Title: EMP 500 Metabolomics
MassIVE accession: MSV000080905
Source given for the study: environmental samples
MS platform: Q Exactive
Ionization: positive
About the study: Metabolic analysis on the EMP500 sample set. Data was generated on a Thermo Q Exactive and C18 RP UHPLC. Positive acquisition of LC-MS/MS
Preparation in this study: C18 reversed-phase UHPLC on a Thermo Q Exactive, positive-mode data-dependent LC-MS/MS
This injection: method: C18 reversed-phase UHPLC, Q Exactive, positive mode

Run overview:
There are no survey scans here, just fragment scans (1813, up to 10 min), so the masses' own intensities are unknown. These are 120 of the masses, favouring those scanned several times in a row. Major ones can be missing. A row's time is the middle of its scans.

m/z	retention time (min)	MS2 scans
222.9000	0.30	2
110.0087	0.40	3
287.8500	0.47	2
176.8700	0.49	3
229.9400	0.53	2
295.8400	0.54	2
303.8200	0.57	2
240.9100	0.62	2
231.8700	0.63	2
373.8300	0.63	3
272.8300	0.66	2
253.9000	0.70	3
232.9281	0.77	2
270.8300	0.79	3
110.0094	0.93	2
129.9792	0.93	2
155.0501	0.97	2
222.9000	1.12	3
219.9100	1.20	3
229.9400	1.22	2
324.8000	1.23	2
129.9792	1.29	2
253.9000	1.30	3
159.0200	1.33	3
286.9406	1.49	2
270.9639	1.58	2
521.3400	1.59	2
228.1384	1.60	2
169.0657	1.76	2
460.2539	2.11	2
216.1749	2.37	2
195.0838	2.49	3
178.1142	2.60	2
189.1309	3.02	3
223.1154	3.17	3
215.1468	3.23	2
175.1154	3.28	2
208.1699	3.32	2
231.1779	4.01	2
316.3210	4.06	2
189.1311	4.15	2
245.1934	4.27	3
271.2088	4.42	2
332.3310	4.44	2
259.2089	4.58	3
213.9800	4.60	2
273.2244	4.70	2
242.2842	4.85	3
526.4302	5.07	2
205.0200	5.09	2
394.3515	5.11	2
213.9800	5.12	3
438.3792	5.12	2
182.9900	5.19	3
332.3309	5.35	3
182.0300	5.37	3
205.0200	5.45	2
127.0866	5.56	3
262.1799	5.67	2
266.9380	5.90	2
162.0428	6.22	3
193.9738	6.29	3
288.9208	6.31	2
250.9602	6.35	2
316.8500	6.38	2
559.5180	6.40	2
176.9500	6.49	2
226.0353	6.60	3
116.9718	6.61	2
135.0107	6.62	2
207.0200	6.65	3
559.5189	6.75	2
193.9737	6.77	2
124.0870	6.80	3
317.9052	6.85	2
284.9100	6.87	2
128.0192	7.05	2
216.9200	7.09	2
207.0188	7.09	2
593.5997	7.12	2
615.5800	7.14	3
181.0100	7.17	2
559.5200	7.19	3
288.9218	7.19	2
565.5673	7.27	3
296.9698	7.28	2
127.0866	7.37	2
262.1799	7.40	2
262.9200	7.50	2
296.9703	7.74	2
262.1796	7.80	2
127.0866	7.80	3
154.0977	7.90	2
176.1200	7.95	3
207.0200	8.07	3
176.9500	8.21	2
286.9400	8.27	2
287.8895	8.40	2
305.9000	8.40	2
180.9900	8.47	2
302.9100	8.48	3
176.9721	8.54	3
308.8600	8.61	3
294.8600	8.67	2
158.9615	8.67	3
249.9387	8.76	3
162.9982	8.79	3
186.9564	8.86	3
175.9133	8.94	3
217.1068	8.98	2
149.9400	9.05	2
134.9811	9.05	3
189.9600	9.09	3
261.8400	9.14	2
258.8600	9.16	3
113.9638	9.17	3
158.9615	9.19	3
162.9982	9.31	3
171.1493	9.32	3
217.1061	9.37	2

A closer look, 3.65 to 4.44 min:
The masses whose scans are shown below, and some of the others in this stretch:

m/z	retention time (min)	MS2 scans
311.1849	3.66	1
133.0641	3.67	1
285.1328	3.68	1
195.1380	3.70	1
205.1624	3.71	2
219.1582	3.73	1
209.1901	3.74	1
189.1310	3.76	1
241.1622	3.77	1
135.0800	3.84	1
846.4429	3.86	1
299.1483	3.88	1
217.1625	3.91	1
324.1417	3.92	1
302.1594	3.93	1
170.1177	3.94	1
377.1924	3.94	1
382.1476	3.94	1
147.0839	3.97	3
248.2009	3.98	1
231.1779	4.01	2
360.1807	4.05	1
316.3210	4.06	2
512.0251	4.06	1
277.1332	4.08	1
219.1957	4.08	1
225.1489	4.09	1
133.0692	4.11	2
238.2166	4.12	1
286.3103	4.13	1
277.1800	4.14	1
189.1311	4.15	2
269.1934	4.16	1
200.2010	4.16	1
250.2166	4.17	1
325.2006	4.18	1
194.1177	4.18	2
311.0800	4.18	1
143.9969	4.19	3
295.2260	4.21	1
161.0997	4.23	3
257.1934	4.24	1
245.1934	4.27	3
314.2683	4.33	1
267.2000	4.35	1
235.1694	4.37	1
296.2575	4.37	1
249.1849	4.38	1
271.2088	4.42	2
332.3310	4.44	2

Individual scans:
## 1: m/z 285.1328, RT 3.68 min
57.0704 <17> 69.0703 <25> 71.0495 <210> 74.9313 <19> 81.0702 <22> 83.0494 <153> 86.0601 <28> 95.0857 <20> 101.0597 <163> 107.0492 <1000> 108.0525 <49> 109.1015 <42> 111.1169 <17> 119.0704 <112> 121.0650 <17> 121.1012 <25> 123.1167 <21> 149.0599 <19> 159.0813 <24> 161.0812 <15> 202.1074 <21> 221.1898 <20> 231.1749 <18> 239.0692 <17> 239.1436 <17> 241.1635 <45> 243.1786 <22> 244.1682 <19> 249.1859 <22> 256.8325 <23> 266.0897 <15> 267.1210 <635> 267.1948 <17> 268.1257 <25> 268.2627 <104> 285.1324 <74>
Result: Likely formula C14H20O6 ([M+H]+, ion C14H21O6+). Estimated probability 0.97. Class: Fatty Acyls.
Candidates for C14H20O6 [M+H]+, with the chance of each:
O=C(CCc1ccc(O)cc1)OCC(CO)(CO)CO (in silico) (18%)
other (82%)

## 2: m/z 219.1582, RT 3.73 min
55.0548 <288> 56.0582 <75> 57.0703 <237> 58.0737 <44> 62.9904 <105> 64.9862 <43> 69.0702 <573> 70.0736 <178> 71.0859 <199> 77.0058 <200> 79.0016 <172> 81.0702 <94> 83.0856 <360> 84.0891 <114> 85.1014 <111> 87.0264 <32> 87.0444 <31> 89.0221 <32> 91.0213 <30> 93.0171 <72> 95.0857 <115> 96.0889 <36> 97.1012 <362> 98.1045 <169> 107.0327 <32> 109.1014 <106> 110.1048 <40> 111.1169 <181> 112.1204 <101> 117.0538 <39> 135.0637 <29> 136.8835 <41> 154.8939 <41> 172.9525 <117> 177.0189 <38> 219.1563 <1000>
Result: Not annotated.

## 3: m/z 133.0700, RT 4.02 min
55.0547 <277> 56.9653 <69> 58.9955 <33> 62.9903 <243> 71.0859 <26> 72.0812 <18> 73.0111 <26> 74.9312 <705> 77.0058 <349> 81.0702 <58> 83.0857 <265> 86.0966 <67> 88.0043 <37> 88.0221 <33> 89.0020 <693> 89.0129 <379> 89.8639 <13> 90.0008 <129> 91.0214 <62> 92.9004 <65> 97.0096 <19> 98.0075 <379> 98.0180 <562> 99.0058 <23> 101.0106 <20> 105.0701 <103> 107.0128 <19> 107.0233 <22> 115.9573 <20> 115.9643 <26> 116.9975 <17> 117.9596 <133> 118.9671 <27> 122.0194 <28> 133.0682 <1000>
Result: No annotation.

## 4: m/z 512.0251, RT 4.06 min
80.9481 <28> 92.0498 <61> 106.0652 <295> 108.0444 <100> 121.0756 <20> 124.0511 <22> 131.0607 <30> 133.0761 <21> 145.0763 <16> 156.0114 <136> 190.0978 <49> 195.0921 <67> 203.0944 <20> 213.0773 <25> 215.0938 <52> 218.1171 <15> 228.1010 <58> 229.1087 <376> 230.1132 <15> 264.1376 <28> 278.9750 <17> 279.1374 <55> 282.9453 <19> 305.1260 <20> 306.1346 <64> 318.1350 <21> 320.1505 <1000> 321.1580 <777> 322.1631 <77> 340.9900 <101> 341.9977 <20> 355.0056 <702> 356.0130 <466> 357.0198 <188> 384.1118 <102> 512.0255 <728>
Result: No annotation.

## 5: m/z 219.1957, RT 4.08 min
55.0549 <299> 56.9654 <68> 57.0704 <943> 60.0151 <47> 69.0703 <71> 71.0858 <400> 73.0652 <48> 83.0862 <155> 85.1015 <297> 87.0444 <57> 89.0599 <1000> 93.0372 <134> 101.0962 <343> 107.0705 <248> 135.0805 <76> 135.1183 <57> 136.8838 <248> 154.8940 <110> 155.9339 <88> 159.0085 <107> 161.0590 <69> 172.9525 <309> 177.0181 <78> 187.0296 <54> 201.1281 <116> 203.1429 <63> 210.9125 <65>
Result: Likely formula C12H26O3 ([M+H]+, ion C12H27O3+). Estimated probability 0.93. Class: Organooxygen compounds.
Candidates for C12H26O3 [M+H]+, with the chance of each:
1-[2-(2-butoxyethoxy)ethoxy]butane, CCCCOCCOCCOCCCC (48%)
other (52%)

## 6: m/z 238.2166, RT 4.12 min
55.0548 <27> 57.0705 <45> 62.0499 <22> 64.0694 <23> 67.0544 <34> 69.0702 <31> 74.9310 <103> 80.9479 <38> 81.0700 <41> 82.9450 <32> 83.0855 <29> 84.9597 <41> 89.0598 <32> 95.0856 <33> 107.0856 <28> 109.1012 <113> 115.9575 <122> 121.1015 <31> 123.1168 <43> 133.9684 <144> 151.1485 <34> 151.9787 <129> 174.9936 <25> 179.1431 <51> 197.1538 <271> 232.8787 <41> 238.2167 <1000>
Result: Composition C15H28NO+; not identified further. This scan alone may not settle the call.

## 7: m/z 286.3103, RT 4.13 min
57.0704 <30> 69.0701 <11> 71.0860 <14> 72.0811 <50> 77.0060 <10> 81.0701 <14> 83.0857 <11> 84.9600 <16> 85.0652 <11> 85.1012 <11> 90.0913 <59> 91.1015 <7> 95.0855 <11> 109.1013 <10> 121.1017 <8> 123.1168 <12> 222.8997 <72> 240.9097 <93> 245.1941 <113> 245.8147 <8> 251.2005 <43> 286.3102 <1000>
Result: Best ion formula, uncertain: C18H40NO+. This scan alone may not settle the call.

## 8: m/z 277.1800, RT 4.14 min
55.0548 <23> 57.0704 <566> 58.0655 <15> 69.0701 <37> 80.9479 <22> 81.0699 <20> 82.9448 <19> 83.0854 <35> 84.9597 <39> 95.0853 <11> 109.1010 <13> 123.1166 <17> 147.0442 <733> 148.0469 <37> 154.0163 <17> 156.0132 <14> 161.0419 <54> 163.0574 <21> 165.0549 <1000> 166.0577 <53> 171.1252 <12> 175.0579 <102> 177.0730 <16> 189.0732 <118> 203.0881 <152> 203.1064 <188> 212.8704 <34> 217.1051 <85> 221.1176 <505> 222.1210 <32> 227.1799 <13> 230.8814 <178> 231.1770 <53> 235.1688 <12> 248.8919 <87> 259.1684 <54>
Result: Fragment formulas: 165.0549 C9H9O3+, 147.0442 C9H7O2+. Tentatively 3,5-Di-tert-butyl-4-hydroxycinnamic acid, (E)-, CC(C)(C)c1cc(C=CC(=O)O)cc(C(C)(C)C)c1O (C17H24O3, [M+H]+). Estimated probability 0.69.
Candidates for C17H24O3 [M+H]+, with the chance of each:
3,5-Di-tert-butyl-4-hydroxycinnamic acid, (E)-, CC(C)(C)c1cc(C=CC(=O)O)cc(C(C)(C)C)c1O (69%)
6,8-ditert-butyl-2-hydroxy-2,3-dihydrochromen-4-one, CC(C)(C)c1cc2c(c(C(C)(C)C)c1)OC(O)CC2=O (4%)
other (27%)

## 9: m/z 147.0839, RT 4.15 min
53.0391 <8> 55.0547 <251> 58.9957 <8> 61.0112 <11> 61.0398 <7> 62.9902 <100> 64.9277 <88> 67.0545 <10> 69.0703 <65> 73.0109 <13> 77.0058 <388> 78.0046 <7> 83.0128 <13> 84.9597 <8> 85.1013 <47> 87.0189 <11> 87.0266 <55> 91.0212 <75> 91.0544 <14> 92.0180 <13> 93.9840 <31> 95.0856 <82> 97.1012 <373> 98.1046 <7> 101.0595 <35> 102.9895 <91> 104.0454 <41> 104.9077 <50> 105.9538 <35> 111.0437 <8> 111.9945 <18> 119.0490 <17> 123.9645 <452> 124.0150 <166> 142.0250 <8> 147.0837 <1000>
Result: Fragments: 97.1012 C7H13+, 77.0058 C2H5OS+, 55.0547 C4H7+. Likely formula C7H14OS ([M+H]+, ion C7H15OS+). Estimated probability 0.82.

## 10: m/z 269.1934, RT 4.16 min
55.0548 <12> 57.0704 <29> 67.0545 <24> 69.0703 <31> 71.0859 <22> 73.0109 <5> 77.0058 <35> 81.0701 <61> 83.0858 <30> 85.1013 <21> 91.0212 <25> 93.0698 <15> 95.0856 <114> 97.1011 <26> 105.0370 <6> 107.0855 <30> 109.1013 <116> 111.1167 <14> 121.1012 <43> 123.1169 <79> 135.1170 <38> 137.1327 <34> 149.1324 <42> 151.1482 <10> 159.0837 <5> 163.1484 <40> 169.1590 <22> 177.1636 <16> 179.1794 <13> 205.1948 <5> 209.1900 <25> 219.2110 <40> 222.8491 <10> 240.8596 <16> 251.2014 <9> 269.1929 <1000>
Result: Tentative formulas, best first: C16H29OS+ 0.49.

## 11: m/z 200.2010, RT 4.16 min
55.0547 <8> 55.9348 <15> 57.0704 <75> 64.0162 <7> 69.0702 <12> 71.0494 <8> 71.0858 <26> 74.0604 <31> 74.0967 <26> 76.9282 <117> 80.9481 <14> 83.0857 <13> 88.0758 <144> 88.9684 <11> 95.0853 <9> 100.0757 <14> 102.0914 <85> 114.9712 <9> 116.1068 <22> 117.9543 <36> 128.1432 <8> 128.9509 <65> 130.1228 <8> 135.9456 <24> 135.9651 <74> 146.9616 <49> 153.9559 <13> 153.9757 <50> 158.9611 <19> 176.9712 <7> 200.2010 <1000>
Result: Fragments: 102.0914 C5H12NO+, 88.0758 C4H10NO+, 74.0967 C4H12N+, 74.0604 C3H8NO+, 71.0858 C5H11+, 57.0704 C4H9+. [M+H]+ of C12H25NO; a weak lead is Dodecanamide, CCCCCCCCCCCC(N)=O or something close to it.

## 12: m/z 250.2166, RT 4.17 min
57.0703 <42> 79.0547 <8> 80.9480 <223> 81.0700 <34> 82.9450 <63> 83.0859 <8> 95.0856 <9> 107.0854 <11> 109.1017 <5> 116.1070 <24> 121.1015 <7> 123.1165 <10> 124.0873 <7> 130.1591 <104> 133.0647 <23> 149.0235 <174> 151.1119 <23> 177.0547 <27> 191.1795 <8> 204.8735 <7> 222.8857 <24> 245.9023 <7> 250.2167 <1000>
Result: Best ion formula, uncertain: C16H28NO+. This ion alone may not settle the call.

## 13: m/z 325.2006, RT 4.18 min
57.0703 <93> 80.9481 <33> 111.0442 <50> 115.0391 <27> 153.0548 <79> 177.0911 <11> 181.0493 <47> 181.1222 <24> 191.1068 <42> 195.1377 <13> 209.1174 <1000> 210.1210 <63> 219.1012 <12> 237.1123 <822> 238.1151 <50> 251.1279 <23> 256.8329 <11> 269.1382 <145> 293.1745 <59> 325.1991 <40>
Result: Assigned product ions: 293.1745 C17H25O4+, 269.1382 C14H21O5+, 237.1123 C13H17O4+, 209.1174 C12H17O3+, 153.0548 C8H9O3+, 57.0703 C4H9+. Likely formula C18H28O5 ([M+H]+, ion C18H29O5+). Estimated probability 0.83.

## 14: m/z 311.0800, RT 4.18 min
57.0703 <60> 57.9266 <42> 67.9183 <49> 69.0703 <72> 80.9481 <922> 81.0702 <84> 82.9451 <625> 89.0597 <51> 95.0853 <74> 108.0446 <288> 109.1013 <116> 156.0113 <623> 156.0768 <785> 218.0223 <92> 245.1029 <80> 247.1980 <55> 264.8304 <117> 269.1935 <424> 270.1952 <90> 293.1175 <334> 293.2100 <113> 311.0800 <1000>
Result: Best ion formula, uncertain: C12H15N4O4S+.

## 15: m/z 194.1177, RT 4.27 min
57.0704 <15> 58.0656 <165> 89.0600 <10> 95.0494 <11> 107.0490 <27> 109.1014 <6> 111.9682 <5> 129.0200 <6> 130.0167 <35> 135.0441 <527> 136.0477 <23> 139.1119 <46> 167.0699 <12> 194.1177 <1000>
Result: Likely formula C11H16NO2 ([M]+, ion C11H16NO2+). Estimated probability 0.87.
Candidates for C11H16NO2 [M]+, with the chance of each:
(4-carboxyphenyl)methyl-trimethylazanium, C[N+](C)(C)Cc1ccc(C(=O)O)cc1 (57%)
(3-carboxyphenyl)methyl-trimethylazanium, C[N+](C)(C)Cc1cccc(C(=O)O)c1 (6%)
other (37%)

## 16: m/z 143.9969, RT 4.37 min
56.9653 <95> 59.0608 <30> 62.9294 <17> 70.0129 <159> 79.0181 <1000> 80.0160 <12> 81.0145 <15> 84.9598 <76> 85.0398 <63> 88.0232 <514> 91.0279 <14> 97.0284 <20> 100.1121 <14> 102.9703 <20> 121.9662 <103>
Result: Not annotated.

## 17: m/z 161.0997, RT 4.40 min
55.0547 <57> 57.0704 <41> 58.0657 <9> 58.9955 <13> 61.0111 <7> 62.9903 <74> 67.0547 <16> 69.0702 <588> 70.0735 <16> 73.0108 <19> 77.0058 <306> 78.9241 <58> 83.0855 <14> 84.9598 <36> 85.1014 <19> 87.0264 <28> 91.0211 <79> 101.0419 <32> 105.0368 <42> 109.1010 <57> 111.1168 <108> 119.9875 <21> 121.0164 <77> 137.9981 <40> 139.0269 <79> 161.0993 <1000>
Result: Likely formula C8H16OS ([M+H]+, ion C8H17OS+). Estimated probability 0.84.
Candidates for C8H16OS [M+H]+, with the chance of each:
1-sulfinyloctane, CCCCCCCC=S=O (22%)
3-butyl-1-oxido-2,3,4,5-tetrahydrothiophen-1-ium, CCCCC1CC[S+]([O-])C1 (4%)
2,4,6-trimethylthiane 1-oxide, CC1CC(C)S(=O)C(C)C1 (4%)
other (70%)

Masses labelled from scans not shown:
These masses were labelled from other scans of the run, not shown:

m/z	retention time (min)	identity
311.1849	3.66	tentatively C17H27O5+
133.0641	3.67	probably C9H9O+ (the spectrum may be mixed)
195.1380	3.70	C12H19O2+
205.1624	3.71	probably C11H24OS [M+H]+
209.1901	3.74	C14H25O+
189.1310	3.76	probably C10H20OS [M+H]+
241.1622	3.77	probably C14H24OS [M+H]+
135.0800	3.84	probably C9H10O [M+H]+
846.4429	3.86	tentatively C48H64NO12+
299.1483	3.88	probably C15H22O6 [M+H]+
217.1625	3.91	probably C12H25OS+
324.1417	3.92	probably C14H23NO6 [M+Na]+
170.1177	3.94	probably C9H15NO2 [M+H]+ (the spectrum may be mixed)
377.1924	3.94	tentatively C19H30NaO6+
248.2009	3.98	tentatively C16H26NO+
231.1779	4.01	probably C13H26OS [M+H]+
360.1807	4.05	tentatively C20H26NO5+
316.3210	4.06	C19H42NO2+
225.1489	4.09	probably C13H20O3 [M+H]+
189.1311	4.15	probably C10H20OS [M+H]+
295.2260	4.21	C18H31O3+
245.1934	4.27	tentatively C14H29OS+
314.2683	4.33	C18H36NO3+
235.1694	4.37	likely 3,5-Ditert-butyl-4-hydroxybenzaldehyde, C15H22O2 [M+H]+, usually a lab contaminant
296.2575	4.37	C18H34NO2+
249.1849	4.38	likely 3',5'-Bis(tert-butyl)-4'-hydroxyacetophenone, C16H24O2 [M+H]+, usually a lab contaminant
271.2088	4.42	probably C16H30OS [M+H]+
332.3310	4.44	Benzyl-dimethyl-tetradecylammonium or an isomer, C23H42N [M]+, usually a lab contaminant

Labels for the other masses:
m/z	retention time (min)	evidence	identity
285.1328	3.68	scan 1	probably C14H20O6 [M+H]+
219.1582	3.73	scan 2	unknown
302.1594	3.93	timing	probably [M+H]+ of the molecule that gives 324.1417 (C14H23NO6)
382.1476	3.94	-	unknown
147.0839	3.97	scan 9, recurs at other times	probably C7H14OS [M+H]+ (perhaps background, or a peak's tail)
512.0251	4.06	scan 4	unknown
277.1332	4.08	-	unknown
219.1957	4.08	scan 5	probably C12H26O3 [M+H]+
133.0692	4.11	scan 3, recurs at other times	unknown (perhaps background, or a peak's tail)
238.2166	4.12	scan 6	probably C15H28NO+
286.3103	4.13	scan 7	tentatively C18H40NO+
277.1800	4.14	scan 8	tentatively 3,5-Di-tert-butyl-4-hydroxycinnamic acid, (E)-, C17H24O3 [M+H]+, usually a lab contaminant
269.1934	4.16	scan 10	unknown
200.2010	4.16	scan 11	tentatively Dodecanamide or an isomer, C12H25NO [M+H]+, usually a lab contaminant
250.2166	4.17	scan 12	tentatively C16H28NO+
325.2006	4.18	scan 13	probably C18H28O5 [M+H]+
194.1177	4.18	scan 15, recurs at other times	probably C11H16NO2 [M]+ (perhaps background, or a peak's tail)
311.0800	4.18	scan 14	tentatively C12H15N4O4S+
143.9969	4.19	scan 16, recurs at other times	unknown (perhaps background, or a peak's tail)
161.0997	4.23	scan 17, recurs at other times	probably C8H16OS [M+H]+ (perhaps background, or a peak's tail)
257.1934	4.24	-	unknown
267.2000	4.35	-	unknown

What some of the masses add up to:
- At 3.92 min, 2 masses probably come from one molecule, C14H23NO6: 324.1417 [M+Na]+ and 302.1594 [M+H]+.